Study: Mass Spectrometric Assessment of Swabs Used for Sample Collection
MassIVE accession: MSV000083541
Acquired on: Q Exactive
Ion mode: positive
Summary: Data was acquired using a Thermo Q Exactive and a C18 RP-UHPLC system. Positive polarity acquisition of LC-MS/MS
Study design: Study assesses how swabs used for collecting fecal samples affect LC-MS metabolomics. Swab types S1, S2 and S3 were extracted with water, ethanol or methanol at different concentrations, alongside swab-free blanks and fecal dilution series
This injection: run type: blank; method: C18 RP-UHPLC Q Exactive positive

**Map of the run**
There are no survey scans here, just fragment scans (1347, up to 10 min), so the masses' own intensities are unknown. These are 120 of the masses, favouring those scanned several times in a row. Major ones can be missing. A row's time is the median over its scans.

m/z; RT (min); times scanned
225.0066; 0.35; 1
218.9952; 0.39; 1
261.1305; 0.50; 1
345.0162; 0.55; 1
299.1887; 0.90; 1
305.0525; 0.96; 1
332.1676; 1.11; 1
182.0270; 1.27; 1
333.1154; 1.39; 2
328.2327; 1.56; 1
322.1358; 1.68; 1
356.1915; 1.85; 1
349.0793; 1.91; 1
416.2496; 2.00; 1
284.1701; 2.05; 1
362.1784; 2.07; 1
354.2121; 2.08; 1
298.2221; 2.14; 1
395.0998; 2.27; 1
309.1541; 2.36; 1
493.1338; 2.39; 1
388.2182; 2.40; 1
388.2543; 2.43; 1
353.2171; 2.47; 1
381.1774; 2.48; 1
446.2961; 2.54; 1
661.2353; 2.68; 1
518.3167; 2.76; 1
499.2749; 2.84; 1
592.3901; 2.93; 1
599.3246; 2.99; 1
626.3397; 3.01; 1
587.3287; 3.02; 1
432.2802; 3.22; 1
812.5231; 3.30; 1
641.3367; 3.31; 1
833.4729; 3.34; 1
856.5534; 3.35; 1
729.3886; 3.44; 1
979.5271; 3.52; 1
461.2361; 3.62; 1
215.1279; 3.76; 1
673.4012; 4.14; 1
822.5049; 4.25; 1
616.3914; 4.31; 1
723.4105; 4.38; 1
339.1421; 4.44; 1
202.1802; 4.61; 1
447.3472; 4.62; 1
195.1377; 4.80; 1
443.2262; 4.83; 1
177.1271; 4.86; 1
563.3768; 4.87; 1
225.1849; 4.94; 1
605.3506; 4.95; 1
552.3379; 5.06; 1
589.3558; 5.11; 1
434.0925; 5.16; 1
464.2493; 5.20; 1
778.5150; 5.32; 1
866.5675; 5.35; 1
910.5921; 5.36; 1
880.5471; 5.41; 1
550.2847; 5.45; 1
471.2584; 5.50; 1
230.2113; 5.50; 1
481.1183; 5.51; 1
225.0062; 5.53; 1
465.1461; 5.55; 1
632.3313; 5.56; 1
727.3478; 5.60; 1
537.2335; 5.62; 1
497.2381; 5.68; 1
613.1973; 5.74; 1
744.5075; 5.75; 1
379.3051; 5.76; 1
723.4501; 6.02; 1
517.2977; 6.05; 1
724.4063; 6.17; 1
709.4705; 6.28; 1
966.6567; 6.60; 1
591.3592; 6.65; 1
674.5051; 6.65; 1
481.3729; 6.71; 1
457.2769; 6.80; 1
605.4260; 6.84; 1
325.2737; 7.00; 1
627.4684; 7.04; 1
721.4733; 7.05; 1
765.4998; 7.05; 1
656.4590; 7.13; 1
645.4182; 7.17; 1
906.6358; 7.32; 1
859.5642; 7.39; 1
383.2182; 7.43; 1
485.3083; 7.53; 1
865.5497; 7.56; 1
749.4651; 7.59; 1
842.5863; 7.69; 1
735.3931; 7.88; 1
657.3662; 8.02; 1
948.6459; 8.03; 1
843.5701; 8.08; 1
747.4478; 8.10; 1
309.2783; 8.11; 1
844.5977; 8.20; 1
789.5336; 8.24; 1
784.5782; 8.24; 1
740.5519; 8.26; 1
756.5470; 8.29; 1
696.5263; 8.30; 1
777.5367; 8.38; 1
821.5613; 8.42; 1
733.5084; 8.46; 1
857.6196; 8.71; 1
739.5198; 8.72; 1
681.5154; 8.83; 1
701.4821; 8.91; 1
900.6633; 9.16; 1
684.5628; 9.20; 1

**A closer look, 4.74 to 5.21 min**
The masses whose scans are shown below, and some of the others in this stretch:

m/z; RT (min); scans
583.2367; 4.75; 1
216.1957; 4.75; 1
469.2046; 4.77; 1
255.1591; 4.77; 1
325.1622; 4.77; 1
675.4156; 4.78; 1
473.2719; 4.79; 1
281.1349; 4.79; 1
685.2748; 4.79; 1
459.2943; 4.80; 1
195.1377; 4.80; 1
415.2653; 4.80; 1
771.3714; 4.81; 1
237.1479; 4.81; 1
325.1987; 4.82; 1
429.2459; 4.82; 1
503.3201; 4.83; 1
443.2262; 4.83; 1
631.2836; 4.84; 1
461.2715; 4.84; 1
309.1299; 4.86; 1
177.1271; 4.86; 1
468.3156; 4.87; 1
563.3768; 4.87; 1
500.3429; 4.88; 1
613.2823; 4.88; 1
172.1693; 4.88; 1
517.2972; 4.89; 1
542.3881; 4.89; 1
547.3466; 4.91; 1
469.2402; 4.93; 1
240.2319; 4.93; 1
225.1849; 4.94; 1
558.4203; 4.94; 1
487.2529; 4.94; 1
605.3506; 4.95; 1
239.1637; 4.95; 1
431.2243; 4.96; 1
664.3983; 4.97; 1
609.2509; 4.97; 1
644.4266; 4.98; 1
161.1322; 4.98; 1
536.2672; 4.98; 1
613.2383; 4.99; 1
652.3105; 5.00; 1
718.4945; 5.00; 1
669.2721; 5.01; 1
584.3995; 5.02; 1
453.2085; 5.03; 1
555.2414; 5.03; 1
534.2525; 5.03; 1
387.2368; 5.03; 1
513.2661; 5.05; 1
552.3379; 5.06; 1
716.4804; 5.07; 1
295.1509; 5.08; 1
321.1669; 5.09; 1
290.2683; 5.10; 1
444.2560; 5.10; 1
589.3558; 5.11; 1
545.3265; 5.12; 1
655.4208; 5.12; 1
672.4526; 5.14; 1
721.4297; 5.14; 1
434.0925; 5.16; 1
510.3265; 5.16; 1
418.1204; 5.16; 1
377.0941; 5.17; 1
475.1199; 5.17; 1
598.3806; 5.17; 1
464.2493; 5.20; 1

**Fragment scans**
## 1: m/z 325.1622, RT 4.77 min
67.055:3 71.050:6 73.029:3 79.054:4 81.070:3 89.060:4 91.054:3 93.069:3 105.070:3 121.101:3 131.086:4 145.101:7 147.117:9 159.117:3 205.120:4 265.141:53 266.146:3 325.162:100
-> Neutral losses: C2H4O2 to 265.141. Assigned ions: 265.141 C13H22NaO4+, 205.120 C11H18NaO2+, 147.117 C11H15+, 145.101 C11H13+, 89.060 C4H9O2+, 71.050 C4H7O+. Tentative composition C15H26NaO6+. (p = 0.84)

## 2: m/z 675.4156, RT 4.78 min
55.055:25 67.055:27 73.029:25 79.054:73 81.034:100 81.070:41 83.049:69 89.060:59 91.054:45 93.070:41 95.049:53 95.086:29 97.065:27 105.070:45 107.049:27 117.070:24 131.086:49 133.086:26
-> By mass alone: 95.049 C6H7O+, 89.060 C4H9O2+, 83.049 C5H7O+, 81.034 C5H5O+, 79.054 C6H7+. Often a marker: 89.060 (polyethylene glycol unit); isomers are possible. Candidate ion formulas, none certain: C31H63O15+ 0.53. If right, neutral C31H62O15, [M+H]+.

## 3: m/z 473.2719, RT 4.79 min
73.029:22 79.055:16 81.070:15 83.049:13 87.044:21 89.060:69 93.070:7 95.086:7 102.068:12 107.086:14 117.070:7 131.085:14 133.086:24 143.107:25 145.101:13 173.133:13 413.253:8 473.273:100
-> Neutral losses: C2H4O2 to 413.253. Tentative composition C20H37N6O7+. The call may need more than this one scan. (p = 0.67).
Candidates for C20H36N6O7 [M+H]+, with the chance of each:
  CCC(C)C(NC(=O)C(C)NC(=O)C(N)CCC(N)=O)C(=O)NC(C)C(=O)NC(C)C(=O)O (in silico) (0.11)
  not listed (0.89)

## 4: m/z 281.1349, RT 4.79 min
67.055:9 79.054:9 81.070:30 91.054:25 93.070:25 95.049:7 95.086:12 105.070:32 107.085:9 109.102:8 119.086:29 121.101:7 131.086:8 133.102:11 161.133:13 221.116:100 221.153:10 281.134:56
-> By mass alone: 119.086 C9H11+, 105.070 C8H9+, 93.070 C7H9+, 91.054 C7H7+, 81.070 C6H9+. Often a marker: 91.054 (benzyl or tropylium); isomers are possible.

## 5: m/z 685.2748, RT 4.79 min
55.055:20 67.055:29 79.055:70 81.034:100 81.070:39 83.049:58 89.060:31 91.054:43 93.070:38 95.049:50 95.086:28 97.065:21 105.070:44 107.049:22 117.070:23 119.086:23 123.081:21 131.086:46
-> By mass alone: 131.086 C10H11+, 95.049 C6H7O+, 83.049 C5H7O+, 81.034 C5H5O+, 79.055 C6H7+. Candidate ion formulas, none certain: C25H49O21+ 0.15.

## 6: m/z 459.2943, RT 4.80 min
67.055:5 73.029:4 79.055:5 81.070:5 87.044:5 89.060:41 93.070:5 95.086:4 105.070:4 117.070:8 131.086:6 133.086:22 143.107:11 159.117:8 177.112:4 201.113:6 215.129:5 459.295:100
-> By mass alone: 159.117 C12H15+, 143.107 C8H15O2+, 131.086 C10H11+, 117.070 C9H9+, 89.060 C4H9O2+. Often a marker: 89.060 (polyethylene glycol unit); isomers are possible. Candidate ion formulas, none certain: C24H43O8+ 0.52. If right, neutral C24H42O8, [M+H]+.

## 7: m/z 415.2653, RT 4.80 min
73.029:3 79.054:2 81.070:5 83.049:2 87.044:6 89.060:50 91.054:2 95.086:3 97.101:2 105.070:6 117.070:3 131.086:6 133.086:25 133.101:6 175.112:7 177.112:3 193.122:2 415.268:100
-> By mass alone: 131.086 C10H11+, 105.070 C8H9+, 89.060 C4H9O2+, 87.044 C4H7O2+, 81.070 C6H9+. Often a marker: 89.060 (polyethylene glycol unit); isomers are possible. Candidate ion formulas, none certain: C17H39N2O9+ 0.09.

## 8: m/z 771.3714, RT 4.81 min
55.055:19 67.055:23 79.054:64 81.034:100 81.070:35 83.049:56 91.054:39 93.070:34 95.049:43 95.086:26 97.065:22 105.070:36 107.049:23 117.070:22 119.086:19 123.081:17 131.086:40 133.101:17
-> By mass alone: 131.086 C10H11+, 95.049 C6H7O+, 83.049 C5H7O+, 81.034 C5H5O+, 79.054 C6H7+.

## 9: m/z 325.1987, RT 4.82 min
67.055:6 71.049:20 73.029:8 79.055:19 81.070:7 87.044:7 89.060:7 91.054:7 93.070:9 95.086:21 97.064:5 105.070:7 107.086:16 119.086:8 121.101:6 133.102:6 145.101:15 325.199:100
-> Likely formula C16H30O5 ([M+Na]+, ion C16H30NaO5+). This ion alone may not settle the call. (p = 0.88)

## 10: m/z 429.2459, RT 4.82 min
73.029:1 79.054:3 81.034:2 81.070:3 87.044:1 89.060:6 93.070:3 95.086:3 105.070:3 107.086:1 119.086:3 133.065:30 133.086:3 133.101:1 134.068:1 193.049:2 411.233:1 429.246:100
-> By mass alone: 119.086 C9H11+, 95.086 C7H11+, 89.060 C4H9O2+, 81.070 C6H9+, 79.054 C6H7+. Often a marker: 89.060 (polyethylene glycol unit); isomers are possible. Candidate ion formulas, none certain: C17H37N2O10+ 0.18.

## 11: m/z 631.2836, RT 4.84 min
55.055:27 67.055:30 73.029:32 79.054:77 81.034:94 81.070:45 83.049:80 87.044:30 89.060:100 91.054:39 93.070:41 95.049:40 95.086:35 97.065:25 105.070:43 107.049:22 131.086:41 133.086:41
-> By mass alone: 89.060 C4H9O2+, 83.049 C5H7O+, 81.070 C6H9+, 81.034 C5H5O+, 79.054 C6H7+. Often a marker: 89.060 (polyethylene glycol unit); isomers are possible.

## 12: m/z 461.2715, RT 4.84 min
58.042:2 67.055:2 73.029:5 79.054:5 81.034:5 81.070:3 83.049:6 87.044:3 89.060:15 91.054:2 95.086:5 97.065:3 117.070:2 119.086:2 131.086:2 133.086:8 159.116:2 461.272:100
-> Likely formula C21H42O9 ([M+Na]+, ion C21H42NaO9+). This ion alone may not settle the call. (p = 0.85)

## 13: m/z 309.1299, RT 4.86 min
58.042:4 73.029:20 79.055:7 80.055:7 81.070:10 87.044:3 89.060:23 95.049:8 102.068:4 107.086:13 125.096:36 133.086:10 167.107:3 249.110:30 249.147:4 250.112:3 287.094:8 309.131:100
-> Neutral losses: C2H4O2 to 249.110. Fragment formulas: 249.110 C12H18NaO4+, 125.096 C8H13O+, 107.086 C8H11+, 89.060 C4H9O2+, 81.070 C6H9+, 73.029 C3H5O2+. Tentative composition C14H22NaO6+. (p = 0.53).
Candidates for C14H22O6 [M+Na]+, with the chance of each:
  CC(=O)OCC=CC(C)(COC(C)=O)C(C)OC(C)=O (0.23)
  not listed (0.77)

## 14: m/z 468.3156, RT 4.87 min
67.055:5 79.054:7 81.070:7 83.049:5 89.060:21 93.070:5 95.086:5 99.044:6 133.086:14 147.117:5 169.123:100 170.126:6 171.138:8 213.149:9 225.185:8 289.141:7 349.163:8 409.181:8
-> Likely formula C22H42O9 ([M+NH4]+, ion C22H46NO9+). (p = 0.82)

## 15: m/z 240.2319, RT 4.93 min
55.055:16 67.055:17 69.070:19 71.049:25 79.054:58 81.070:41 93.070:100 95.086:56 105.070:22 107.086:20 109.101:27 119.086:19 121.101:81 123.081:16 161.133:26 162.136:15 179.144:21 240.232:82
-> Tentative composition C15H30NO+. (p = 0.61)

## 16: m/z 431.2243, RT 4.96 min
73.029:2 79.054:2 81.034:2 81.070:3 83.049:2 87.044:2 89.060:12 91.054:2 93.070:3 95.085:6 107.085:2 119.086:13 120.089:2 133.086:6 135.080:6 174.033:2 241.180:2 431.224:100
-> By mass alone: 119.086 C9H11+, 95.085 C7H11+, 93.070 C7H9+, 89.060 C4H9O2+, 81.070 C6H9+. Often a marker: 89.060 (polyethylene glycol unit); isomers are possible.

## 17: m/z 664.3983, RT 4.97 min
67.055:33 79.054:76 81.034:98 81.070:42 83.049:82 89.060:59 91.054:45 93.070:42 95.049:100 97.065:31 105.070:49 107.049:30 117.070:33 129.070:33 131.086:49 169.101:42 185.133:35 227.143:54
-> By mass alone: 95.049 C6H7O+, 89.060 C4H9O2+, 83.049 C5H7O+, 81.034 C5H5O+, 79.054 C6H7+. Often a marker: 89.060 (polyethylene glycol unit); isomers are possible. Candidate ion formulas, none certain: C36H59NO8P+ 0.25.

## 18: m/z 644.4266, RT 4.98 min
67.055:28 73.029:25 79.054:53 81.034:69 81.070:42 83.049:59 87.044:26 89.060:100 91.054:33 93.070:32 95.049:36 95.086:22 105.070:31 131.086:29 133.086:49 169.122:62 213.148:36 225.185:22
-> By mass alone: 169.122 C10H17O2+, 89.060 C4H9O2+, 83.049 C5H7O+, 81.034 C5H5O+, 79.054 C6H7+. Often a marker: 89.060 (polyethylene glycol unit); isomers are possible.

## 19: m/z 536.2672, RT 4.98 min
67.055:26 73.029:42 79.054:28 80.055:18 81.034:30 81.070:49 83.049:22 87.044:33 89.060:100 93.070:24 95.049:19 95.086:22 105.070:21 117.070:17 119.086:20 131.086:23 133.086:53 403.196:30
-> By mass alone: 89.060 C4H9O2+, 87.044 C4H7O2+, 81.070 C6H9+, 81.034 C5H5O+, 73.029 C3H5O2+. Often a marker: 89.060 (polyethylene glycol unit); isomers are possible. Candidate ion formulas, none certain: C28H42NO7S+ 0.72.

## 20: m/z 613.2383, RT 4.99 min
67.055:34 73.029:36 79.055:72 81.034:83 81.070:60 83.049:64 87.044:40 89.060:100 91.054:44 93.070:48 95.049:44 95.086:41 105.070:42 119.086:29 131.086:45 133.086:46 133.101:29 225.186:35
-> By mass alone: 89.060 C4H9O2+, 83.049 C5H7O+, 81.070 C6H9+, 81.034 C5H5O+, 79.055 C6H7+. Often a marker: 89.060 (polyethylene glycol unit); isomers are possible. Candidate ion formulas, none certain: C31H37N2O11+ 0.10.

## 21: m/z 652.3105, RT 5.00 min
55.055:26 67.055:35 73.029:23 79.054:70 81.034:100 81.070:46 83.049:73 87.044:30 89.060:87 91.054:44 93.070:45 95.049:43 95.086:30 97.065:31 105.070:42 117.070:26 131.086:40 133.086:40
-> By mass alone: 89.060 C4H9O2+, 83.049 C5H7O+, 81.070 C6H9+, 81.034 C5H5O+, 79.054 C6H7+. Often a marker: 89.060 (polyethylene glycol unit); isomers are possible. Candidate ion formulas, none certain: C29H51NO13P+ 0.29; C36H46NO10+ 0.26.

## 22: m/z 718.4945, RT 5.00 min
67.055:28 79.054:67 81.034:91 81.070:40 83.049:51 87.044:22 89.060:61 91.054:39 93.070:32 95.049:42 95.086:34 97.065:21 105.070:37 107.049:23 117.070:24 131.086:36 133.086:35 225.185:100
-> By mass alone: 95.049 C6H7O+, 89.060 C4H9O2+, 83.049 C5H7O+, 81.034 C5H5O+, 79.054 C6H7+. Often a marker: 89.060 (polyethylene glycol unit); isomers are possible. Candidate ion formulas, none certain: C34H72NO14+ 0.29.

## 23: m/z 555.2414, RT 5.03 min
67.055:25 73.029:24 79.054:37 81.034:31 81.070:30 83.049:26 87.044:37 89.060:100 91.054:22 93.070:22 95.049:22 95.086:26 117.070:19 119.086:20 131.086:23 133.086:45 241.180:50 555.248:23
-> By mass alone: 89.060 C4H9O2+, 87.044 C4H7O2+, 81.070 C6H9+, 81.034 C5H5O+, 79.054 C6H7+. Often a marker: 89.060 (polyethylene glycol unit); isomers are possible. Candidate ion formulas, none certain: C27H39O12+ 0.28.

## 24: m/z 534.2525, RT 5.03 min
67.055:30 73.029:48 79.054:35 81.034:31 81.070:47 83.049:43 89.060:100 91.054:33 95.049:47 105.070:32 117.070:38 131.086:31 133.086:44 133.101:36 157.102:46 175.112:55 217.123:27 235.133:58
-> By mass alone: 157.102 C12H13+, 95.049 C6H7O+, 89.060 C4H9O2+, 81.070 C6H9+, 73.029 C3H5O2+. Often a marker: 89.060 (polyethylene glycol unit); isomers are possible. Candidate ion formulas, none certain: C28H40NO7S+ 0.37; C24H40NO12+ 0.19; C22H41NNaO12+ 0.12.

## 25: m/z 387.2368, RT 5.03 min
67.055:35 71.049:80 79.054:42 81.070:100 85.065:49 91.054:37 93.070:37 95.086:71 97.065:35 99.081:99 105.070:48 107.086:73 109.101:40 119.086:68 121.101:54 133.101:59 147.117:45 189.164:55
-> Tentative composition C20H35O7+. A better scan would help confirm this. (p = 0.89)

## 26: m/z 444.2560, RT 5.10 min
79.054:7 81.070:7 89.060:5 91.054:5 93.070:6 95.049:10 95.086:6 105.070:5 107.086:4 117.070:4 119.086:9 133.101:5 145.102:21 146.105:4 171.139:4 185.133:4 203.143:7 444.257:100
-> By mass alone: 145.102 C11H13+, 119.086 C9H11+, 95.049 C6H7O+, 81.070 C6H9+, 79.054 C6H7+. Candidate ion formulas, none certain: C26H38NO3S+ 0.45.

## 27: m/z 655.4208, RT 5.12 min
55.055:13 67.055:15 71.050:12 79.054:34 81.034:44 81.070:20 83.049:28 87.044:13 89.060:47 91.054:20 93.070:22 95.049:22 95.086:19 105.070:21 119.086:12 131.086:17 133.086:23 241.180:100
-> By mass alone: 93.070 C7H9+, 89.060 C4H9O2+, 83.049 C5H7O+, 81.034 C5H5O+, 79.054 C6H7+. Often a marker: 89.060 (polyethylene glycol unit); isomers are possible. Candidate ion formulas, none certain: C39H59O8+ 0.71. If right, neutral C39H58O8, [M+H]+.

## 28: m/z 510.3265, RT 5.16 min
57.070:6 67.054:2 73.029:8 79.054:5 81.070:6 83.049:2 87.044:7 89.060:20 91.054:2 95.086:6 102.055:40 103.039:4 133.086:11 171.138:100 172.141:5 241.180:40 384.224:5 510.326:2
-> Candidate ion formulas, none certain: C24H48NO10+ 0.62. Under C24H48NO10+: assigned product ions: 241.180 C14H25O3+, 171.138 C10H19O2+, 89.060 C4H9O2+, 73.029 C3H5O2+.

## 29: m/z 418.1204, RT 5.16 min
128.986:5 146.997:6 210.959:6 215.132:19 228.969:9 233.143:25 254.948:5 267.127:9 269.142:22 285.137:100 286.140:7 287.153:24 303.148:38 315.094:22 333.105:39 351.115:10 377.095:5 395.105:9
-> Reads as metal adduct ion. (p = 0.57)

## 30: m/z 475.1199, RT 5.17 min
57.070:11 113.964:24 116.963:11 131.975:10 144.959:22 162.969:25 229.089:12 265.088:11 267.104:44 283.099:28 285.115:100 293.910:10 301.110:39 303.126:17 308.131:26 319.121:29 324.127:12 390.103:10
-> By mass alone: 57.070 C4H9+.

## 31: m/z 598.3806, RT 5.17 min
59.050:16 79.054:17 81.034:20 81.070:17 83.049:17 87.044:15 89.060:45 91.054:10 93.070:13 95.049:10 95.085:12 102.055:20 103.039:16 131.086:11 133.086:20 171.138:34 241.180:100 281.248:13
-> Candidate ion formulas, none certain: C28H56NO12+ 0.81. Under C28H56NO12+: peaks explained: 241.180 C14H25O3+, 171.138 C10H19O2+, 89.060 C4H9O2+.

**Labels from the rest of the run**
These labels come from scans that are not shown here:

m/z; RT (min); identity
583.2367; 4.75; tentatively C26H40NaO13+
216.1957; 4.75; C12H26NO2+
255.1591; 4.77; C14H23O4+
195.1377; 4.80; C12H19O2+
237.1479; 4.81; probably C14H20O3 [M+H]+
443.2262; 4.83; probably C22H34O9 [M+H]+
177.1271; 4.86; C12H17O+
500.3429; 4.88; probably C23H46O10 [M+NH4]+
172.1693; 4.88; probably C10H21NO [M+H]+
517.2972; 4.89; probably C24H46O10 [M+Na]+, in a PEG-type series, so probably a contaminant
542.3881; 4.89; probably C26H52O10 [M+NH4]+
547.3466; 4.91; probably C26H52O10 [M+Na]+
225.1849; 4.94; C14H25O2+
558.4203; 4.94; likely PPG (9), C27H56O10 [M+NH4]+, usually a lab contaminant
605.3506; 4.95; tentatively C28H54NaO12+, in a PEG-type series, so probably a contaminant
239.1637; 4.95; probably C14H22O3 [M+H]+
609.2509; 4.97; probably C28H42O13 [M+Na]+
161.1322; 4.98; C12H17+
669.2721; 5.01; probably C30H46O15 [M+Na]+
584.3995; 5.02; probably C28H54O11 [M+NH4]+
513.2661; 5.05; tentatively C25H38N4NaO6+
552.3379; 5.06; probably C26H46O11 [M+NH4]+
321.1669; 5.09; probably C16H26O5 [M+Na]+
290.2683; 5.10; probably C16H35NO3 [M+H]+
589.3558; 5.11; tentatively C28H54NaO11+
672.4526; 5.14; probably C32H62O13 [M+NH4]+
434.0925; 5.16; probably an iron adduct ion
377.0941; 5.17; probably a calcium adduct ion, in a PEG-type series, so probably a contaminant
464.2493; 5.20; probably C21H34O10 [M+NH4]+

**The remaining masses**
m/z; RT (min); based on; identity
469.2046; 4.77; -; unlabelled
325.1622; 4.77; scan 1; tentatively C15H26NaO6+
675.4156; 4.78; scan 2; unlabelled
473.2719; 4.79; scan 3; tentatively C20H37N6O7+
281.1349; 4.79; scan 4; unlabelled
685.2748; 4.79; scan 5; unlabelled
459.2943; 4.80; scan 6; unlabelled
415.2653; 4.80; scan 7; unlabelled
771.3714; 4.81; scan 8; unlabelled
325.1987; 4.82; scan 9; probably C16H30O5 [M+Na]+
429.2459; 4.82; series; probably an ethoxylated polymer, in a series with steps of C2H4O
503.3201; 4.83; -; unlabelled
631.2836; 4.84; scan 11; unlabelled
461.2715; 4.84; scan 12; probably C21H42O9 [M+Na]+
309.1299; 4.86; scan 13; tentatively C14H22NaO6+
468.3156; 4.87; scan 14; probably C22H42O9 [M+NH4]+
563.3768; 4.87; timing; probably [M+Na]+ of the molecule that gives 558.4203 (likely PPG (9)), usually a lab contaminant
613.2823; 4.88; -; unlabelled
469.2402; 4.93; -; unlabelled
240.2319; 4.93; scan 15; tentatively C15H30NO+
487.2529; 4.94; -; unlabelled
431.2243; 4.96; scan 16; unlabelled
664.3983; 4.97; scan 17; unlabelled
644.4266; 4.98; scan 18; unlabelled
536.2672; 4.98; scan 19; unlabelled
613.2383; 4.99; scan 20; unlabelled
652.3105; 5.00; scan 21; unlabelled
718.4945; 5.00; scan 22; unlabelled
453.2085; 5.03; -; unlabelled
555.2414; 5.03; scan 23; unlabelled
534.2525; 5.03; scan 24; unlabelled
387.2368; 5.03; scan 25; tentatively C20H35O7+
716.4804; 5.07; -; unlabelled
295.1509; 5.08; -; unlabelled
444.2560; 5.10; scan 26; unlabelled
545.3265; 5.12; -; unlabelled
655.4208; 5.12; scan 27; unlabelled
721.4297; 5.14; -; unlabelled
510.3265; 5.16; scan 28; unlabelled
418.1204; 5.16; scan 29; probably a metal adduct ion
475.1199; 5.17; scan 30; unlabelled
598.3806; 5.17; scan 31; unlabelled

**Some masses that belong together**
- At 4.94 min, 2 masses probably come from one molecule, likely PPG (9) (C27H56O10), usually a lab contaminant: 558.4203 [M+NH4]+ and 563.3768 [M+Na]+.